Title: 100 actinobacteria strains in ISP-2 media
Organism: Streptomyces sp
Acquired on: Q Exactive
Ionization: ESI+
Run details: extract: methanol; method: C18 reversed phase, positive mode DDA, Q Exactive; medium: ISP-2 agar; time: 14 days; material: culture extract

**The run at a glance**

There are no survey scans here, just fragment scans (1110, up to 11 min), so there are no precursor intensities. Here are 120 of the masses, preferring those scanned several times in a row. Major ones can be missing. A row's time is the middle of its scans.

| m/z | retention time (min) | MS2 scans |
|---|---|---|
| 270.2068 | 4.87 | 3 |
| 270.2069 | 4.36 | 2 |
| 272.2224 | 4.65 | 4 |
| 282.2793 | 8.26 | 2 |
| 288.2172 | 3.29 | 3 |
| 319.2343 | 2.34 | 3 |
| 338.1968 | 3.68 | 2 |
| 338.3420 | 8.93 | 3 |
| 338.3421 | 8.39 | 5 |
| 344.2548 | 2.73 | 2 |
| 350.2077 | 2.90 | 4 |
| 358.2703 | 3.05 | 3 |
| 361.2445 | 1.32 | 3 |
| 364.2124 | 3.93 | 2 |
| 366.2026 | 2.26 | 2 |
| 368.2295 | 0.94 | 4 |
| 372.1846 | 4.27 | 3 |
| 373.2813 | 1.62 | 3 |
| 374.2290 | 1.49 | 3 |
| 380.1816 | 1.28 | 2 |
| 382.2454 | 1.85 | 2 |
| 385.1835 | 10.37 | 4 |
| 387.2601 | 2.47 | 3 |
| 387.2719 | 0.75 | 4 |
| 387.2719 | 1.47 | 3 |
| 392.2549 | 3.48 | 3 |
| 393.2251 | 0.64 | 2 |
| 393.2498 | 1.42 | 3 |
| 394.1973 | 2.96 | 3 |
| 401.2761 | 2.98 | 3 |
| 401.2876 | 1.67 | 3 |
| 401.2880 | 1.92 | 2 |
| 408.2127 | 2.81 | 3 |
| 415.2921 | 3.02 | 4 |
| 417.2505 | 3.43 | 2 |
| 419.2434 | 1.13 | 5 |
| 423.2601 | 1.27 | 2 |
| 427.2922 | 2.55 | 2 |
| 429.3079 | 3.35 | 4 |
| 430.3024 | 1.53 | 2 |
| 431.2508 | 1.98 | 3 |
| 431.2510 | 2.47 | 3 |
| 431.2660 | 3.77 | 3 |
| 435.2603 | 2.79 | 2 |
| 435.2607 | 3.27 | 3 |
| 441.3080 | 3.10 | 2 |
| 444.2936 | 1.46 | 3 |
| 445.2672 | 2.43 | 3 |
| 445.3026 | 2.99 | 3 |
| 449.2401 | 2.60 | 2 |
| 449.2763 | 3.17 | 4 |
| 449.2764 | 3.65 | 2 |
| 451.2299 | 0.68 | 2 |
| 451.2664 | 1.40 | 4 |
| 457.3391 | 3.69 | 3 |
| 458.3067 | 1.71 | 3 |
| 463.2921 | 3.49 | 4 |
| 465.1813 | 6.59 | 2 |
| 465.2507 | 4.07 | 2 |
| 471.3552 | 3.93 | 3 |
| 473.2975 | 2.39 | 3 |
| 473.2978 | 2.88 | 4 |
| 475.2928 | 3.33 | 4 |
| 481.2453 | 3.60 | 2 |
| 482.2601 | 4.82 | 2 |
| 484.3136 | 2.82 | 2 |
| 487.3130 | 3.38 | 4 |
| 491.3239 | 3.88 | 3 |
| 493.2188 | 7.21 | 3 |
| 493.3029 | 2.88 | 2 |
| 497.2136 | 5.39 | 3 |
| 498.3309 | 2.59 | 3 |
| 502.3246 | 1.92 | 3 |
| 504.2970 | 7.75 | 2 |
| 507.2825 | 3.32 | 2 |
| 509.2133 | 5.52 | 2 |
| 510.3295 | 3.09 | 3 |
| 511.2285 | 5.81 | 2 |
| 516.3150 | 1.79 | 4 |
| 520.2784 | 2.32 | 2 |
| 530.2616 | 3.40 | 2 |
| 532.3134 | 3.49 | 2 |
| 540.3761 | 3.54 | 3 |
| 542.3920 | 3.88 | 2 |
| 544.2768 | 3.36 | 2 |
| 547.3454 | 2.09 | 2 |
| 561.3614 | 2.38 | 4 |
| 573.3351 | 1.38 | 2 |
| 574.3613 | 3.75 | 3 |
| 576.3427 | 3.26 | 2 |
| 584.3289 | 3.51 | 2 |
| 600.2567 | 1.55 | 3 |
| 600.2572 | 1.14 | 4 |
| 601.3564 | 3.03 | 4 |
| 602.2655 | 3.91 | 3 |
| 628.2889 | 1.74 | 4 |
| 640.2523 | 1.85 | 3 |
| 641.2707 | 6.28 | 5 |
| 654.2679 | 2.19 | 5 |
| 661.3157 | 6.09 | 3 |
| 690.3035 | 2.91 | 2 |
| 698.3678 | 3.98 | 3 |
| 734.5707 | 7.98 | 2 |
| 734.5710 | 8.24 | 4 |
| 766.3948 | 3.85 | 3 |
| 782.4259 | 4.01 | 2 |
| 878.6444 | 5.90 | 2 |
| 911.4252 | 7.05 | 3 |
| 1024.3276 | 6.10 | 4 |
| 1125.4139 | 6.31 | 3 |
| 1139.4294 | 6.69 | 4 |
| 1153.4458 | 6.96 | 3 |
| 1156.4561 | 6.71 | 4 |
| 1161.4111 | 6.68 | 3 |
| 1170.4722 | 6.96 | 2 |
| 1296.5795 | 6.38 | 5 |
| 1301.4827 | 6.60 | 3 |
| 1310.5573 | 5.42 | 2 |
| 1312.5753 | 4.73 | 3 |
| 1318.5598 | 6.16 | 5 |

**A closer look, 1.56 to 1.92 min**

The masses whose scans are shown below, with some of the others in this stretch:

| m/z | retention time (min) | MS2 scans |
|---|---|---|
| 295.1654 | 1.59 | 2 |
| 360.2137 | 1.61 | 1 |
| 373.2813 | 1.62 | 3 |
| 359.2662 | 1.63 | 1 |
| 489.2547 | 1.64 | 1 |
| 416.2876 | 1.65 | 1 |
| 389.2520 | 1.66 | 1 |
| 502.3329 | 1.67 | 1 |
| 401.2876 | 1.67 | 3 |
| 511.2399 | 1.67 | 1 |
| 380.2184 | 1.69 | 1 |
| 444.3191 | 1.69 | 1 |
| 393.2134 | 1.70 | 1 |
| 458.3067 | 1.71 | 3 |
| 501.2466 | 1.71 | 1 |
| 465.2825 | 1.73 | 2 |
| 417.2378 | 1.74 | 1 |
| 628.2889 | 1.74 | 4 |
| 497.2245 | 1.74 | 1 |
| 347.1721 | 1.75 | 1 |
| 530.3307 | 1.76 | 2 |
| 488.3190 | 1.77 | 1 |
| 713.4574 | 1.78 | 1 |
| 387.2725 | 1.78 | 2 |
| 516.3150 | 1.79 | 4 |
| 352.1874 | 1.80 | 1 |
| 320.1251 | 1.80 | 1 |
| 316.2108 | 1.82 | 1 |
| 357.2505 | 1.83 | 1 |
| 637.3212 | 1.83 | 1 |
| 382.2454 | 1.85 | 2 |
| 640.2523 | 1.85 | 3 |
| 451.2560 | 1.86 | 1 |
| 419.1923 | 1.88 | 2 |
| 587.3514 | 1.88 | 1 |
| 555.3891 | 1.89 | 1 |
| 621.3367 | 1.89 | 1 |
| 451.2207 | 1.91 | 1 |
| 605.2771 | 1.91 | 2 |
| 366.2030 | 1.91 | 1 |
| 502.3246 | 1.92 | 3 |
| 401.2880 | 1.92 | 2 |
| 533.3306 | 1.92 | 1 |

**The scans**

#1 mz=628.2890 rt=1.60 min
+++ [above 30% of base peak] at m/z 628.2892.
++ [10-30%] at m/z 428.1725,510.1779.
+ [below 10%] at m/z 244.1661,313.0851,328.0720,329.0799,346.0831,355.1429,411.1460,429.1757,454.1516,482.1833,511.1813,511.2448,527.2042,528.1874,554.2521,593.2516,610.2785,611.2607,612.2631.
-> Neutral losses: H2O to 610.2785.

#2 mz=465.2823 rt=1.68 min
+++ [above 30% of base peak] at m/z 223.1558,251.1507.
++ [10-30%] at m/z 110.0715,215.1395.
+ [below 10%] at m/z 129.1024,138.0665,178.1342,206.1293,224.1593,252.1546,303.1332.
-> The ion is C22H37N6O5+.
Peak assignments:
- m/z 251.1507 C12H19N4O2+
- m/z 223.1558 C11H19N4O+
- m/z 215.1395 C10H19N2O3+
- m/z 178.1342 C10H16N3+
- m/z 110.0715 C5H8N3+

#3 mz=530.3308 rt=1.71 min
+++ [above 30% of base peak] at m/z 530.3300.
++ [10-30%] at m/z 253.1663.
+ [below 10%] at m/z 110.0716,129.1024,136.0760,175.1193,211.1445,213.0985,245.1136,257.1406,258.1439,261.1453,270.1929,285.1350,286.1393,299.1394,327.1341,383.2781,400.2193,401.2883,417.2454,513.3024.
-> Best ion formula, uncertain: C23H44N7O7+.
Peak assignments:
- m/z 530.3300 C23H44N7O7+ precursor
- m/z 513.3024 C23H41N6O7+
- m/z 417.2454 C17H33N6O6+
- m/z 401.2883 C18H37N6O4+
- m/z 400.2193 C17H30N5O6+
- m/z 286.1393 C12H20N3O5+
- m/z 285.1350 C15H17N4O2+
- m/z 270.1929 C12H24N5O2+
- m/z 258.1439 C9H18N6O3+•
- m/z 257.1406 C14H17N4O+
- m/z 253.1663 C12H21N4O2+
- m/z 245.1136 C10H17N2O5+
- m/z 213.0985 C8H13N4O3+
- m/z 211.1445 C11H19N2O2+
- m/z 175.1193 C6H15N4O2+
- m/z 136.0760 C8H10NO+
- m/z 129.1024 C6H13N2O+
- m/z 110.0716 C5H8N3+

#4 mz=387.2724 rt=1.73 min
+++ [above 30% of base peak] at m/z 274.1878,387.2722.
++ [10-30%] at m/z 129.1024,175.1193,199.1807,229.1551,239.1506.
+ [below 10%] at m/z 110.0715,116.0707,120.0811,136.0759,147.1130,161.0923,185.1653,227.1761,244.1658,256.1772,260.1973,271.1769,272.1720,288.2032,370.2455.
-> Likely formula C17H34N6O4 ([M+H]+, ion C17H35N6O4+). Class: Polypeptides.
Peak assignments:
- m/z 387.2722 C17H35N6O4+ precursor
- m/z 370.2455 C17H32N5O4+
- m/z 288.2032 C12H26N5O3+
- m/z 274.1878 C11H24N5O3+
- m/z 272.1720 C11H22N5O3+
- m/z 271.1769 C12H23N4O3+
- m/z 260.1973 C12H26N3O3+
- m/z 256.1772 C11H22N5O2+
- m/z 244.1658 C11H22N3O3+
- m/z 239.1506 C11H19N4O2+
- m/z 229.1551 C11H21N2O3+
- m/z 227.1761 C12H23N2O2+
- m/z 199.1807 C11H23N2O+
- m/z 185.1653 C10H21N2O+
- m/z 175.1193 C6H15N4O2+
- m/z 161.0923 C6H13N2O3+
- m/z 147.1130 C6H15N2O2+
- m/z 136.0759 C8H10NO+
- m/z 129.1024 C6H13N2O+
- m/z 120.0811 C8H10N+
- m/z 116.0707 C5H10NO2+
- m/z 110.0715 C5H8N3+

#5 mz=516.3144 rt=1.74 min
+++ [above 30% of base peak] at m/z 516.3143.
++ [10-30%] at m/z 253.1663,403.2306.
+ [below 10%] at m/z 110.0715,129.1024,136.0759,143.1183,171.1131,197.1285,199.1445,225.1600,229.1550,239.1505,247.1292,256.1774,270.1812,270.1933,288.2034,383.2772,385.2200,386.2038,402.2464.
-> Best ion formula, uncertain: C22H42N7O7+.
Peak assignments:
- m/z 516.3143 C22H42N7O7+ precursor
- m/z 403.2306 C16H31N6O6+
- m/z 402.2464 C16H32N7O5+
- m/z 386.2038 C16H28N5O6+
- m/z 385.2200 C16H29N6O5+
- m/z 383.2772 C18H35N6O3+
- m/z 288.2034 C12H26N5O3+
- m/z 270.1933 C12H24N5O2+
- m/z 270.1812 C13H24N3O3+
- m/z 256.1774 C11H22N5O2+
- m/z 253.1663 C12H21N4O2+
- m/z 247.1292 C10H19N2O5+
- m/z 239.1505 C11H19N4O2+
- m/z 229.1550 C11H21N2O3+
- m/z 225.1600 C12H21N2O2+
- m/z 199.1445 C10H19N2O2+
- m/z 197.1285 C10H17N2O2+
- m/z 171.1131 C8H15N2O2+
- m/z 143.1183 C7H15N2O+
- m/z 136.0759 C8H10NO+
- m/z 129.1024 C6H13N2O+
- m/z 110.0715 C5H8N3+

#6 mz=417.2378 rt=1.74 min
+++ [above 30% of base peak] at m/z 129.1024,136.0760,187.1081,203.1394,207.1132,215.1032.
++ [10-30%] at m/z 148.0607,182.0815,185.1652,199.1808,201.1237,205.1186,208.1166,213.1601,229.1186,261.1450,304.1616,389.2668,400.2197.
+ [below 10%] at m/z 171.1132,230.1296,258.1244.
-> Fragments with one fitting formula: 171.1132 C8H15N2O2+, 148.0607 C5H10NO4+, 136.0760 C8H10NO+, 129.1024 C6H13N2O+. Commonly read as 136.0760 (tyrosine immonium), though other structures fit. Candidate ion formulas, none certain: C23H33N2O5+ 0.08.

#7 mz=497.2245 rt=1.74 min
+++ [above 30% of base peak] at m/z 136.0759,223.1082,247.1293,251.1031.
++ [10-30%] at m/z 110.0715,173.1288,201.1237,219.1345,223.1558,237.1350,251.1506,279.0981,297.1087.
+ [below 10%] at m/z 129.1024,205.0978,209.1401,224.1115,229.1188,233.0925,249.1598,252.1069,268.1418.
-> Likely formula C22H32N4O9 ([M+H]+, ion C22H33N4O9+). Class: Polypeptides.
Peak assignments:
- m/z 297.1087 C13H17N2O6+
- m/z 279.0981 C13H15N2O5+
- m/z 251.1506 C12H19N4O2+
- m/z 251.1031 C12H15N2O4+
- m/z 249.1598 C14H21N2O2+
- m/z 247.1293 C10H19N2O5+
- m/z 237.1350 C11H17N4O2+
- m/z 233.0925 C12H13N2O3+
- m/z 229.1188 C10H17N2O4+
- m/z 223.1558 C11H19N4O+
- m/z 223.1082 C11H15N2O3+
- m/z 219.1345 C9H19N2O4+
- m/z 209.1401 C10H17N4O+
- m/z 205.0978 C11H13N2O2+
- m/z 201.1237 C9H17N2O3+
- m/z 173.1288 C8H17N2O2+
- m/z 136.0759 C8H10NO+
- m/z 129.1024 C6H13N2O+
- m/z 110.0715 C5H8N3+

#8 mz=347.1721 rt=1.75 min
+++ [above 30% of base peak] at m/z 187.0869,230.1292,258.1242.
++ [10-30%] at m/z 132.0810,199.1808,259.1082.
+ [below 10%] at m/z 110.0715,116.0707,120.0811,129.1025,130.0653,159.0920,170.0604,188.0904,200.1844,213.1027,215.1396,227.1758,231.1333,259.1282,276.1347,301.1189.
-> Best ion formula, uncertain: C17H23N4O4+.
Peak assignments:
- m/z 301.1189 C16H17N2O4+
- m/z 276.1347 C14H18N3O3+
- m/z 259.1082 C14H15N2O3+
- m/z 258.1242 C14H16N3O2+
- m/z 230.1292 C13H16N3O+
- m/z 215.1396 C10H19N2O3+
- m/z 213.1027 C13H13N2O+
- m/z 187.0869 C11H11N2O+
- m/z 159.0920 C10H11N2+
- m/z 132.0810 C9H10N+
- m/z 130.0653 C9H8N+
- m/z 129.1025 C6H13N2O+
- m/z 120.0811 C8H10N+
Candidates for C17H22N4O4 [M+H]+, with the chance of each:
- CC(N)C(=O)NC(Cc1c[nH]c2ccccc12)C(=O)NC(C)C(=O)O, p=38%
- CC(NC(=O)C(C)NC(=O)C(N)Cc1c[nH]c2ccccc12)C(=O)O, p=11%
- other, p=51%

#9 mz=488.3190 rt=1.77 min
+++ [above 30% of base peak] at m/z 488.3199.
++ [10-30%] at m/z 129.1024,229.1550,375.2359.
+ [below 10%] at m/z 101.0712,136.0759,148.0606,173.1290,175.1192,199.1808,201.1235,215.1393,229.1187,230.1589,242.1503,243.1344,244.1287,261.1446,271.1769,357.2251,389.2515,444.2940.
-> Fragments with one fitting formula: 173.1290 C8H17N2O2+, 148.0606 C5H10NO4+, 136.0759 C8H10NO+, 129.1024 C6H13N2O+, 101.0712 C4H9N2O+.

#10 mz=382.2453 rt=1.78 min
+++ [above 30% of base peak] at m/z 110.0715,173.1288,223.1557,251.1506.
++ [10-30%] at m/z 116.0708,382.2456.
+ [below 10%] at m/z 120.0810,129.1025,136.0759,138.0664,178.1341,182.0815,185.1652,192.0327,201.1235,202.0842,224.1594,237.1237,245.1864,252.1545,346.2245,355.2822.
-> Likely formula C18H31N5O4 ([M+H]+, ion C18H32N5O4+). Class: Polypeptides.
Peak assignments:
- m/z 382.2456 C18H32N5O4+ precursor
- m/z 346.2245 C18H28N5O2+
- m/z 251.1506 C12H19N4O2+
- m/z 245.1864 C12H25N2O3+
- m/z 237.1237 C12H17N2O3+
- m/z 223.1557 C11H19N4O+
- m/z 201.1235 C9H17N2O3+
- m/z 185.1652 C10H21N2O+
- m/z 182.0815 C9H12NO3+
- m/z 178.1341 C10H16N3+
- m/z 173.1288 C8H17N2O2+
- m/z 138.0664 C6H8N3O+
- m/z 136.0759 C8H10NO+
- m/z 129.1025 C6H13N2O+
- m/z 120.0810 C8H10N+
- m/z 116.0708 C5H10NO2+
- m/z 110.0715 C5H8N3+
Candidates for C18H31N5O4 [M+H]+, with the chance of each:
- CC(C)CC(NC(=O)C(CC(C)C)NC(=O)C(N)Cc1cnc[nH]1)C(=O)O, p=16%
- CCC(C)C(NC(=O)C(CC(C)C)NC(=O)C(N)Cc1cnc[nH]1)C(=O)O, p=8%
- CCC(C)C(NC(=O)C(NC(=O)C(N)Cc1cnc[nH]1)C(C)CC)C(=O)O, p=8%
- CCC(C)C(NC(=O)C(N)Cc1cnc[nH]1)C(=O)NC(CC(C)C)C(=O)O, p=6%
- other, p=62%

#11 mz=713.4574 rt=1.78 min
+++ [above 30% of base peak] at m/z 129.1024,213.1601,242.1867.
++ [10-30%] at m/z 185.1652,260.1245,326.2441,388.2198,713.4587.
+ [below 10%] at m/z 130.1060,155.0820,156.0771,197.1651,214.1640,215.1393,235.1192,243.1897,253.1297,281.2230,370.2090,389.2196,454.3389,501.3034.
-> Fragments with one fitting formula: 156.0771 C6H10N3O2+, 129.1024 C6H13N2O+.

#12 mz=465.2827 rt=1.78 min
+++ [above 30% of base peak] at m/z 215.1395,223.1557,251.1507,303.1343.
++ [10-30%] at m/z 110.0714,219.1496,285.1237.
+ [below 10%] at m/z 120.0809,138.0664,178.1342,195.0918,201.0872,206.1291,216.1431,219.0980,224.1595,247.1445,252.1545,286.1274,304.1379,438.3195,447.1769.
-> Likely formula C22H36N6O5 ([M+H]+, ion C22H37N6O5+).
Peak assignments:
- m/z 303.1343 C16H19N2O4+
- m/z 251.1507 C12H19N4O2+
- m/z 247.1445 C14H19N2O2+
- m/z 223.1557 C11H19N4O+
- m/z 219.1496 C13H19N2O+
- m/z 215.1395 C10H19N2O3+
- m/z 201.0872 C8H13N2O4+
- m/z 178.1342 C10H16N3+
- m/z 138.0664 C6H8N3O+
- m/z 120.0809 C8H10N+
- m/z 110.0714 C5H8N3+

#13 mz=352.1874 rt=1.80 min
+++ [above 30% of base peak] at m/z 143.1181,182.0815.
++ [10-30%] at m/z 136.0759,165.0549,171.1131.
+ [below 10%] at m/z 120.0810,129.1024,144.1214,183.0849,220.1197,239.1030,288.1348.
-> Likely formula C17H25N3O5 ([M+H]+, ion C17H26N3O5+).
Peak assignments:
- m/z 239.1030 C11H15N2O4+
- m/z 182.0815 C9H12NO3+
- m/z 171.1131 C8H15N2O2+
- m/z 165.0549 C9H9O3+
- m/z 143.1181 C7H15N2O+
- m/z 136.0759 C8H10NO+
Candidates for C17H25N3O5 [M+H]+, with the chance of each:
- Gly-Leu-Tyr, CC(C)CC(NC(=O)CN)C(=O)NC(Cc1ccc(O)cc1)C(=O)O, p=20%
- Gly-Ile-Tyr, CCC(C)C(NC(=O)CN)C(=O)NC(Cc1ccc(O)cc1)C(=O)O, p=12%
- other, p=68%

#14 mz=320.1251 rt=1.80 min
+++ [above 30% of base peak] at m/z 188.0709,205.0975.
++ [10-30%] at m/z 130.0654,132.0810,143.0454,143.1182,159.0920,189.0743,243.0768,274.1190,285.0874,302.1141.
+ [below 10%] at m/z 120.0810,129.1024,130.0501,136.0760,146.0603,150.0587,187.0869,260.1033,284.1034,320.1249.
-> Tentatively aspartyltryptophan, NC(CC(=O)O)C(=O)NC(Cc1c[nH]c2ccccc12)C(=O)O or a related isomer (C15H17N3O5, [M+H]+). Class: Carboxylic acids and derivatives.
Peak assignments:
- m/z 320.1249 C15H18N3O5+ precursor
- m/z 302.1141 C15H16N3O4+
- m/z 285.0874 C15H13N2O4+
- m/z 284.1034 C15H14N3O3+
- m/z 274.1190 C14H16N3O3+
- m/z 260.1033 C13H14N3O3+
- m/z 243.0768 C13H11N2O3+
- m/z 205.0975 C11H13N2O2+
- m/z 188.0709 C11H10NO2+
- m/z 187.0869 C11H11N2O+
- m/z 159.0920 C10H11N2+
- m/z 146.0603 C9H8NO+
- m/z 143.0454 C5H7N2O3+
- m/z 136.0760 C8H10NO+
- m/z 132.0810 C9H10N+
- m/z 130.0654 C9H8N+
- m/z 130.0501 C5H8NO3+
- m/z 129.1024 C6H13N2O+
- m/z 120.0810 C8H10N+

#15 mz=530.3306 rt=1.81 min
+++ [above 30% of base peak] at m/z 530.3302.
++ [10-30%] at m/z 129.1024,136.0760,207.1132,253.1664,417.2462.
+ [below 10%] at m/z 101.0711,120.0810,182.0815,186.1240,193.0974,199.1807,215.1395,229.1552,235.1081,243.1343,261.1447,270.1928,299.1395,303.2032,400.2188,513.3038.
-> C23H44N7O7+ fits the precursor's mass; [M+H]+ of C23H43N7O7. Structure not assigned.
Peak assignments:
- m/z 530.3302 C23H44N7O7+ precursor
- m/z 513.3038 C23H41N6O7+
- m/z 417.2462 C17H33N6O6+
- m/z 400.2188 C17H30N5O6+
- m/z 303.2032 C13H27N4O4+
- m/z 270.1928 C12H24N5O2+
- m/z 261.1447 C11H21N2O5+
- m/z 253.1664 C12H21N4O2+
- m/z 243.1343 C11H19N2O4+
- m/z 235.1081 C12H15N2O3+
- m/z 229.1552 C11H21N2O3+
- m/z 215.1395 C10H19N2O3+
- m/z 207.1132 C11H15N2O2+
- m/z 199.1807 C11H23N2O+
- m/z 193.0974 C10H13N2O2+
- m/z 186.1240 C8H16N3O2+
- m/z 182.0815 C9H12NO3+
- m/z 136.0760 C8H10NO+
- m/z 129.1024 C6H13N2O+
- m/z 120.0810 C8H10N+
- m/z 101.0711 C4H9N2O+

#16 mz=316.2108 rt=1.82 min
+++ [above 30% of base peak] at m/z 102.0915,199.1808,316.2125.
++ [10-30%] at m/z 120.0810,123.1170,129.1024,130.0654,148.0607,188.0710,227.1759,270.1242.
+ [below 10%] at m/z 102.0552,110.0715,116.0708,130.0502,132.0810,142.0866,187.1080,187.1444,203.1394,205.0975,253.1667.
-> Best ion formula, uncertain: C16H30NO5+. This scan alone may not settle the call.
Peak assignments:
- m/z 316.2125 C16H30NO5+ precursor
- m/z 148.0607 C5H10NO4+
- m/z 142.0866 C7H12NO2+
- m/z 132.0810 C9H10N+
- m/z 130.0654 C9H8N+
- m/z 130.0502 C5H8NO3+
- m/z 123.1170 C9H15+
- m/z 120.0810 C8H10N+
- m/z 116.0708 C5H10NO2+
- m/z 102.0915 C5H12NO+
- m/z 102.0552 C4H8NO2+

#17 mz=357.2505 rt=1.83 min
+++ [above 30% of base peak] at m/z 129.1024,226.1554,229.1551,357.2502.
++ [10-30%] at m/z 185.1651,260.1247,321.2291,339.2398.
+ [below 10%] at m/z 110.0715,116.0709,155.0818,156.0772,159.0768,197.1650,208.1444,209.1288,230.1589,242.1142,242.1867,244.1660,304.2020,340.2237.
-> Tentatively Lys-Pro-Ile, CCC(C)C(NC(=O)C1CCCN1C(=O)C(N)CCCCN)C(=O)O or a related isomer (C17H32N4O4, [M+H]+).
Peak assignments:
- m/z 357.2502 C17H33N4O4+ precursor
- m/z 340.2237 C17H30N3O4+
- m/z 339.2398 C17H31N4O3+
- m/z 321.2291 C17H29N4O2+
- m/z 244.1660 C11H22N3O3+
- m/z 242.1867 C12H24N3O2+
- m/z 242.1142 C10H16N3O4+
- m/z 229.1551 C11H21N2O3+
- m/z 226.1554 C11H20N3O2+
- m/z 209.1288 C11H17N2O2+
- m/z 197.1650 C11H21N2O+
- m/z 185.1651 C10H21N2O+
- m/z 156.0772 C6H10N3O2+
- m/z 155.0818 C7H11N2O2+
- m/z 129.1024 C6H13N2O+
- m/z 116.0709 C5H10NO2+

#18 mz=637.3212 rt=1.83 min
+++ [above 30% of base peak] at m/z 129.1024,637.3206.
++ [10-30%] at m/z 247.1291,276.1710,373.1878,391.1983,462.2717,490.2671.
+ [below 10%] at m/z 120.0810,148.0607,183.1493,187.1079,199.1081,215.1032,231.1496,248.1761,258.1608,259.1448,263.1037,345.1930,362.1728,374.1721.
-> Fragments with one fitting formula: 148.0607 C5H10NO4+, 129.1024 C6H13N2O+, 120.0810 C8H10N+. Candidate ion formulas, none certain: C32H46N4NaO8+ 0.08.

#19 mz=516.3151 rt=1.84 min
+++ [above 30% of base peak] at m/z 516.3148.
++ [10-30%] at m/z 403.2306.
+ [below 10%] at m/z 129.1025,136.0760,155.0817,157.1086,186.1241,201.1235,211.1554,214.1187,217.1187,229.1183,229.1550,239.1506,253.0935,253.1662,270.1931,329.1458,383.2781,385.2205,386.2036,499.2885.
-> Likely formula C22H41N7O7 ([M+H]+, ion C22H42N7O7+).
Peak assignments:
- m/z 516.3148 C22H42N7O7+ precursor
- m/z 499.2885 C22H39N6O7+
- m/z 403.2306 C16H31N6O6+
- m/z 386.2036 C16H28N5O6+
- m/z 385.2205 C16H29N6O5+
- m/z 329.1458 C13H21N4O6+
- m/z 270.1931 C12H24N5O2+
- m/z 253.1662 C12H21N4O2+
- m/z 253.0935 C10H13N4O4+
- m/z 239.1506 C11H19N4O2+
- m/z 229.1550 C11H21N2O3+
- m/z 229.1183 C10H17N2O4+
- m/z 217.1187 C9H17N2O4+
- m/z 214.1187 C9H16N3O3+
- m/z 211.1554 C10H19N4O+
- m/z 201.1235 C9H17N2O3+
- m/z 186.1241 C8H16N3O2+
- m/z 157.1086 C6H13N4O+
- m/z 155.0817 C7H11N2O2+
- m/z 136.0760 C8H10NO+
- m/z 129.1025 C6H13N2O+

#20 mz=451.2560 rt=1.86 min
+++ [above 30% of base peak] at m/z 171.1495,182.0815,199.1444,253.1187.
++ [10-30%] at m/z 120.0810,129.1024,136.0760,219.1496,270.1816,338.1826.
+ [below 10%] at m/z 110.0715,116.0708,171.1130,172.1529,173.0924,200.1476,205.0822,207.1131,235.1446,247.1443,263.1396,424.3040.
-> Likely formula C22H34N4O6 ([M+H]+, ion C22H35N4O6+). Class: Polypeptides.
Peak assignments:
- m/z 270.1816 C13H24N3O3+
- m/z 263.1396 C14H19N2O3+
- m/z 253.1187 C12H17N2O4+
- m/z 247.1443 C14H19N2O2+
- m/z 235.1446 C13H19N2O2+
- m/z 219.1496 C13H19N2O+
- m/z 207.1131 C11H15N2O2+
- m/z 205.0822 C7H13N2O5+
- m/z 199.1444 C10H19N2O2+
- m/z 182.0815 C9H12NO3+
- m/z 173.0924 C7H13N2O3+
- m/z 171.1495 C9H19N2O+
- m/z 171.1130 C8H15N2O2+
- m/z 136.0760 C8H10NO+
- m/z 129.1024 C6H13N2O+
- m/z 120.0810 C8H10N+
- m/z 116.0708 C5H10NO2+
- m/z 110.0715 C5H8N3+
Candidates for C22H34N4O6 [M+H]+, with the chance of each:
- CC(NC(=O)C(Cc1ccc(O)cc1)NC(=O)C(NC(=O)C(N)C(C)C)C(C)C)C(=O)O, p=12%
- Aspergillide G, CC(N)C(=O)NC(C(=O)NC(C(=O)NC(Cc1ccc(O)cc1)C(=O)O)C(C)C)C(C)C, p=9%
- CC(C)C(N)C(=O)NC(C(=O)NC(Cc1ccccc1)C(=O)NC(CO)C(=O)O)C(C)C (in silico), p=3%
- CC(NC(=O)C(NC(=O)C(N)C(C)C)C(C)C)C(=O)NC(Cc1ccc(O)cc1)C(=O)O (in silico), p=3%
- other, p=73%

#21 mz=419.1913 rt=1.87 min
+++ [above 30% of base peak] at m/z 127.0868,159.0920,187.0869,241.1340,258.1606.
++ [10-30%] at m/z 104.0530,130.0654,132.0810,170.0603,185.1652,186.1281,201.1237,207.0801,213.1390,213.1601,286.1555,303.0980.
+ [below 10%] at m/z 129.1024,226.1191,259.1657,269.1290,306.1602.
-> Tentatively CC(C)C(N)C(=O)NC(Cc1c[nH]c2ccccc12)C(=O)NC(CC(=O)O)C(=O)O or a related isomer (C20H26N4O6, [M+H]+). Class: Polypeptides.
Peak assignments:
- m/z 306.1602 C19H20N3O+
- m/z 303.0980 C15H15N2O5+
- m/z 286.1555 C16H20N3O2+
- m/z 269.1290 C16H17N2O2+
- m/z 258.1606 C15H20N3O+
- m/z 241.1340 C15H17N2O+
- m/z 226.1191 C10H16N3O3+
- m/z 213.1601 C11H21N2O2+
- m/z 213.1390 C14H17N2+
- m/z 207.0801 C15H11O+
- m/z 201.1237 C9H17N2O3+
- m/z 187.0869 C11H11N2O+
- m/z 186.1281 C13H16N+
- m/z 185.1652 C10H21N2O+
- m/z 170.0603 C11H8NO+
- m/z 159.0920 C10H11N2+
- m/z 132.0810 C9H10N+
- m/z 130.0654 C9H8N+
- m/z 129.1024 C6H13N2O+
- m/z 127.0868 C6H11N2O+
Candidates for C20H26N4O6 [M+H]+, with the chance of each:
- CC(C)C(N)C(=O)NC(Cc1c[nH]c2ccccc12)C(=O)NC(CC(=O)O)C(=O)O, p=23%
- other, p=77%

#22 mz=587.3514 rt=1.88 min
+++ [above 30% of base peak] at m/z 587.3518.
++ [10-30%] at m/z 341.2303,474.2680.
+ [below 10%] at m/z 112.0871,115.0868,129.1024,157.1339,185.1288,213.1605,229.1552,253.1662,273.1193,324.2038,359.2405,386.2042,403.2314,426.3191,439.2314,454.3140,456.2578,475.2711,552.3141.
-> Best ion formula, uncertain: C25H47N8O8+.
Peak assignments:
- m/z 587.3518 C25H47N8O8+ precursor
- m/z 552.3141 C25H42N7O7+
- m/z 474.2680 C19H36N7O7+
- m/z 456.2578 C19H34N7O6+
- m/z 439.2314 C19H31N6O6+
- m/z 403.2314 C16H31N6O6+
- m/z 386.2042 C16H28N5O6+
- m/z 359.2405 C15H31N6O4+
- m/z 341.2303 C15H29N6O3+
- m/z 324.2038 C15H26N5O3+
- m/z 273.1193 C10H17N4O5+
- m/z 253.1662 C12H21N4O2+
- m/z 229.1552 C11H21N2O3+
- m/z 213.1605 C11H21N2O2+
- m/z 185.1288 C9H17N2O2+
- m/z 157.1339 C8H17N2O+
- m/z 129.1024 C6H13N2O+
- m/z 115.0868 C5H11N2O+
- m/z 112.0871 C5H10N3+

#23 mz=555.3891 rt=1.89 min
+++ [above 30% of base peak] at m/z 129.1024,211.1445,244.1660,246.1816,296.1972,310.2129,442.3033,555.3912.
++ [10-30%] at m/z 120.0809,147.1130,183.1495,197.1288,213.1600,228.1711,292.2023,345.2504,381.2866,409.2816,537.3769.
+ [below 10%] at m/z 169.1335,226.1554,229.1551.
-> Fragments with one fitting formula: 169.1335 C9H17N2O+, 147.1130 C6H15N2O2+, 129.1024 C6H13N2O+, 120.0809 C8H10N+. Commonly read as 120.0809 (phenylalanine immonium), though other structures fit.

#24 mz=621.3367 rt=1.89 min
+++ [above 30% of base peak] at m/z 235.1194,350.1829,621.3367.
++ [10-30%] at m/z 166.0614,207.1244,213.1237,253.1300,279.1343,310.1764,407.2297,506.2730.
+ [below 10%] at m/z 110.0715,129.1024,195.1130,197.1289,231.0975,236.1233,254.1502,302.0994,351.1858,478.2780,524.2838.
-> Best ion formula, uncertain: C28H45N8O8+.
Peak assignments:
- m/z 621.3367 C28H45N8O8+ precursor
- m/z 524.2838 C23H38N7O7+
- m/z 506.2730 C23H36N7O6+
- m/z 478.2780 C22H36N7O5+
- m/z 407.2297 C20H31N4O5+
- m/z 350.1829 C16H24N5O4+
- m/z 310.1764 C15H24N3O4+
- m/z 279.1343 C14H19N2O4+
- m/z 254.1502 C12H20N3O3+
- m/z 253.1300 C11H17N4O3+
- m/z 235.1194 C11H15N4O2+
- m/z 231.0975 C9H15N2O5+
- m/z 213.1237 C10H17N2O3+
- m/z 207.1244 C10H15N4O+
- m/z 197.1289 C10H17N2O2+
- m/z 195.1130 C10H15N2O2+
- m/z 166.0614 C7H8N3O2+
- m/z 129.1024 C6H13N2O+
- m/z 110.0715 C5H8N3+

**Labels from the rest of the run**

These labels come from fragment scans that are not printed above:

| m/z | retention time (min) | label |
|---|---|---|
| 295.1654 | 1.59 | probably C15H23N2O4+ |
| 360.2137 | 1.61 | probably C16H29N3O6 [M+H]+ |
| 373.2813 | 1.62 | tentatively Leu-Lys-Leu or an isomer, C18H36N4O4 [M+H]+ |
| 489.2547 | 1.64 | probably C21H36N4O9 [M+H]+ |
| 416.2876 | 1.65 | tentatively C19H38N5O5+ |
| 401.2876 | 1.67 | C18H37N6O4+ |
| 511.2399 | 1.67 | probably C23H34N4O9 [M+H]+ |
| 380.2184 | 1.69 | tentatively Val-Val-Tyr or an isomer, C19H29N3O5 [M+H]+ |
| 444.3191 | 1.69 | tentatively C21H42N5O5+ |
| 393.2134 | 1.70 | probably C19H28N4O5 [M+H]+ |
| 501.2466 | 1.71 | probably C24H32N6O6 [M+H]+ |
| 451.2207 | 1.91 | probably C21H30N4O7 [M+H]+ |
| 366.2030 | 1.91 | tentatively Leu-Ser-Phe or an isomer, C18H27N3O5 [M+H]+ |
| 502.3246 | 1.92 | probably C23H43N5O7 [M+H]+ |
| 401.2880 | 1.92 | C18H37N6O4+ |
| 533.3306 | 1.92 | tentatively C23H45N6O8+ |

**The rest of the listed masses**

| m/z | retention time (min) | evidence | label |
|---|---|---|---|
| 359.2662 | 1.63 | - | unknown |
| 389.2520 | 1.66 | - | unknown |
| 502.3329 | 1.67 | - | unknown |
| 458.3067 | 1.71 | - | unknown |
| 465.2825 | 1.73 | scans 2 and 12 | probably C22H36N6O5 [M+H]+ |
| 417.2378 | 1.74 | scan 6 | unknown |
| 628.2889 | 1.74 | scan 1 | unknown |
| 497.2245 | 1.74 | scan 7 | probably C22H32N4O9 [M+H]+ |
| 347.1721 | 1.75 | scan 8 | tentatively C17H23N4O4+ |
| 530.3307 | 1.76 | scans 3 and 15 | probably C23H43N7O7 [M+H]+ |
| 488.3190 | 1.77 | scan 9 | unknown |
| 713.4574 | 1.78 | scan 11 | unknown |
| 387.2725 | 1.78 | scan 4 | probably C17H34N6O4 [M+H]+ |
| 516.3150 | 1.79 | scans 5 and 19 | probably C22H41N7O7 [M+H]+ |
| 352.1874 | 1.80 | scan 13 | probably C17H25N3O5 [M+H]+ |
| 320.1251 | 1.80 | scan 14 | tentatively aspartyltryptophan or an isomer, C15H17N3O5 [M+H]+ |
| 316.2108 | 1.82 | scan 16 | tentatively C16H30NO5+ |
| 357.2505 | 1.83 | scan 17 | tentatively Lys-Pro-Ile or an isomer, C17H32N4O4 [M+H]+ |
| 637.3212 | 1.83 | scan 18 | unknown |
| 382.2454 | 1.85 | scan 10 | probably C18H31N5O4 [M+H]+ |
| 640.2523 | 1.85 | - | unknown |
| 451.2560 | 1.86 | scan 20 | probably C22H34N4O6 [M+H]+ |
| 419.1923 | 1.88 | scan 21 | tentatively CC(C)C(N)C(=O)NC(Cc1c[nH]c2ccccc12)C(=O)NC(CC(=O)O)C(=O)O or an isomer, C20H26N4O6 [M+H]+ |
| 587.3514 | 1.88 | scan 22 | tentatively C25H47N8O8+ |
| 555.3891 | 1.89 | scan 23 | unknown |
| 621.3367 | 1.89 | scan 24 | tentatively C28H45N8O8+ |
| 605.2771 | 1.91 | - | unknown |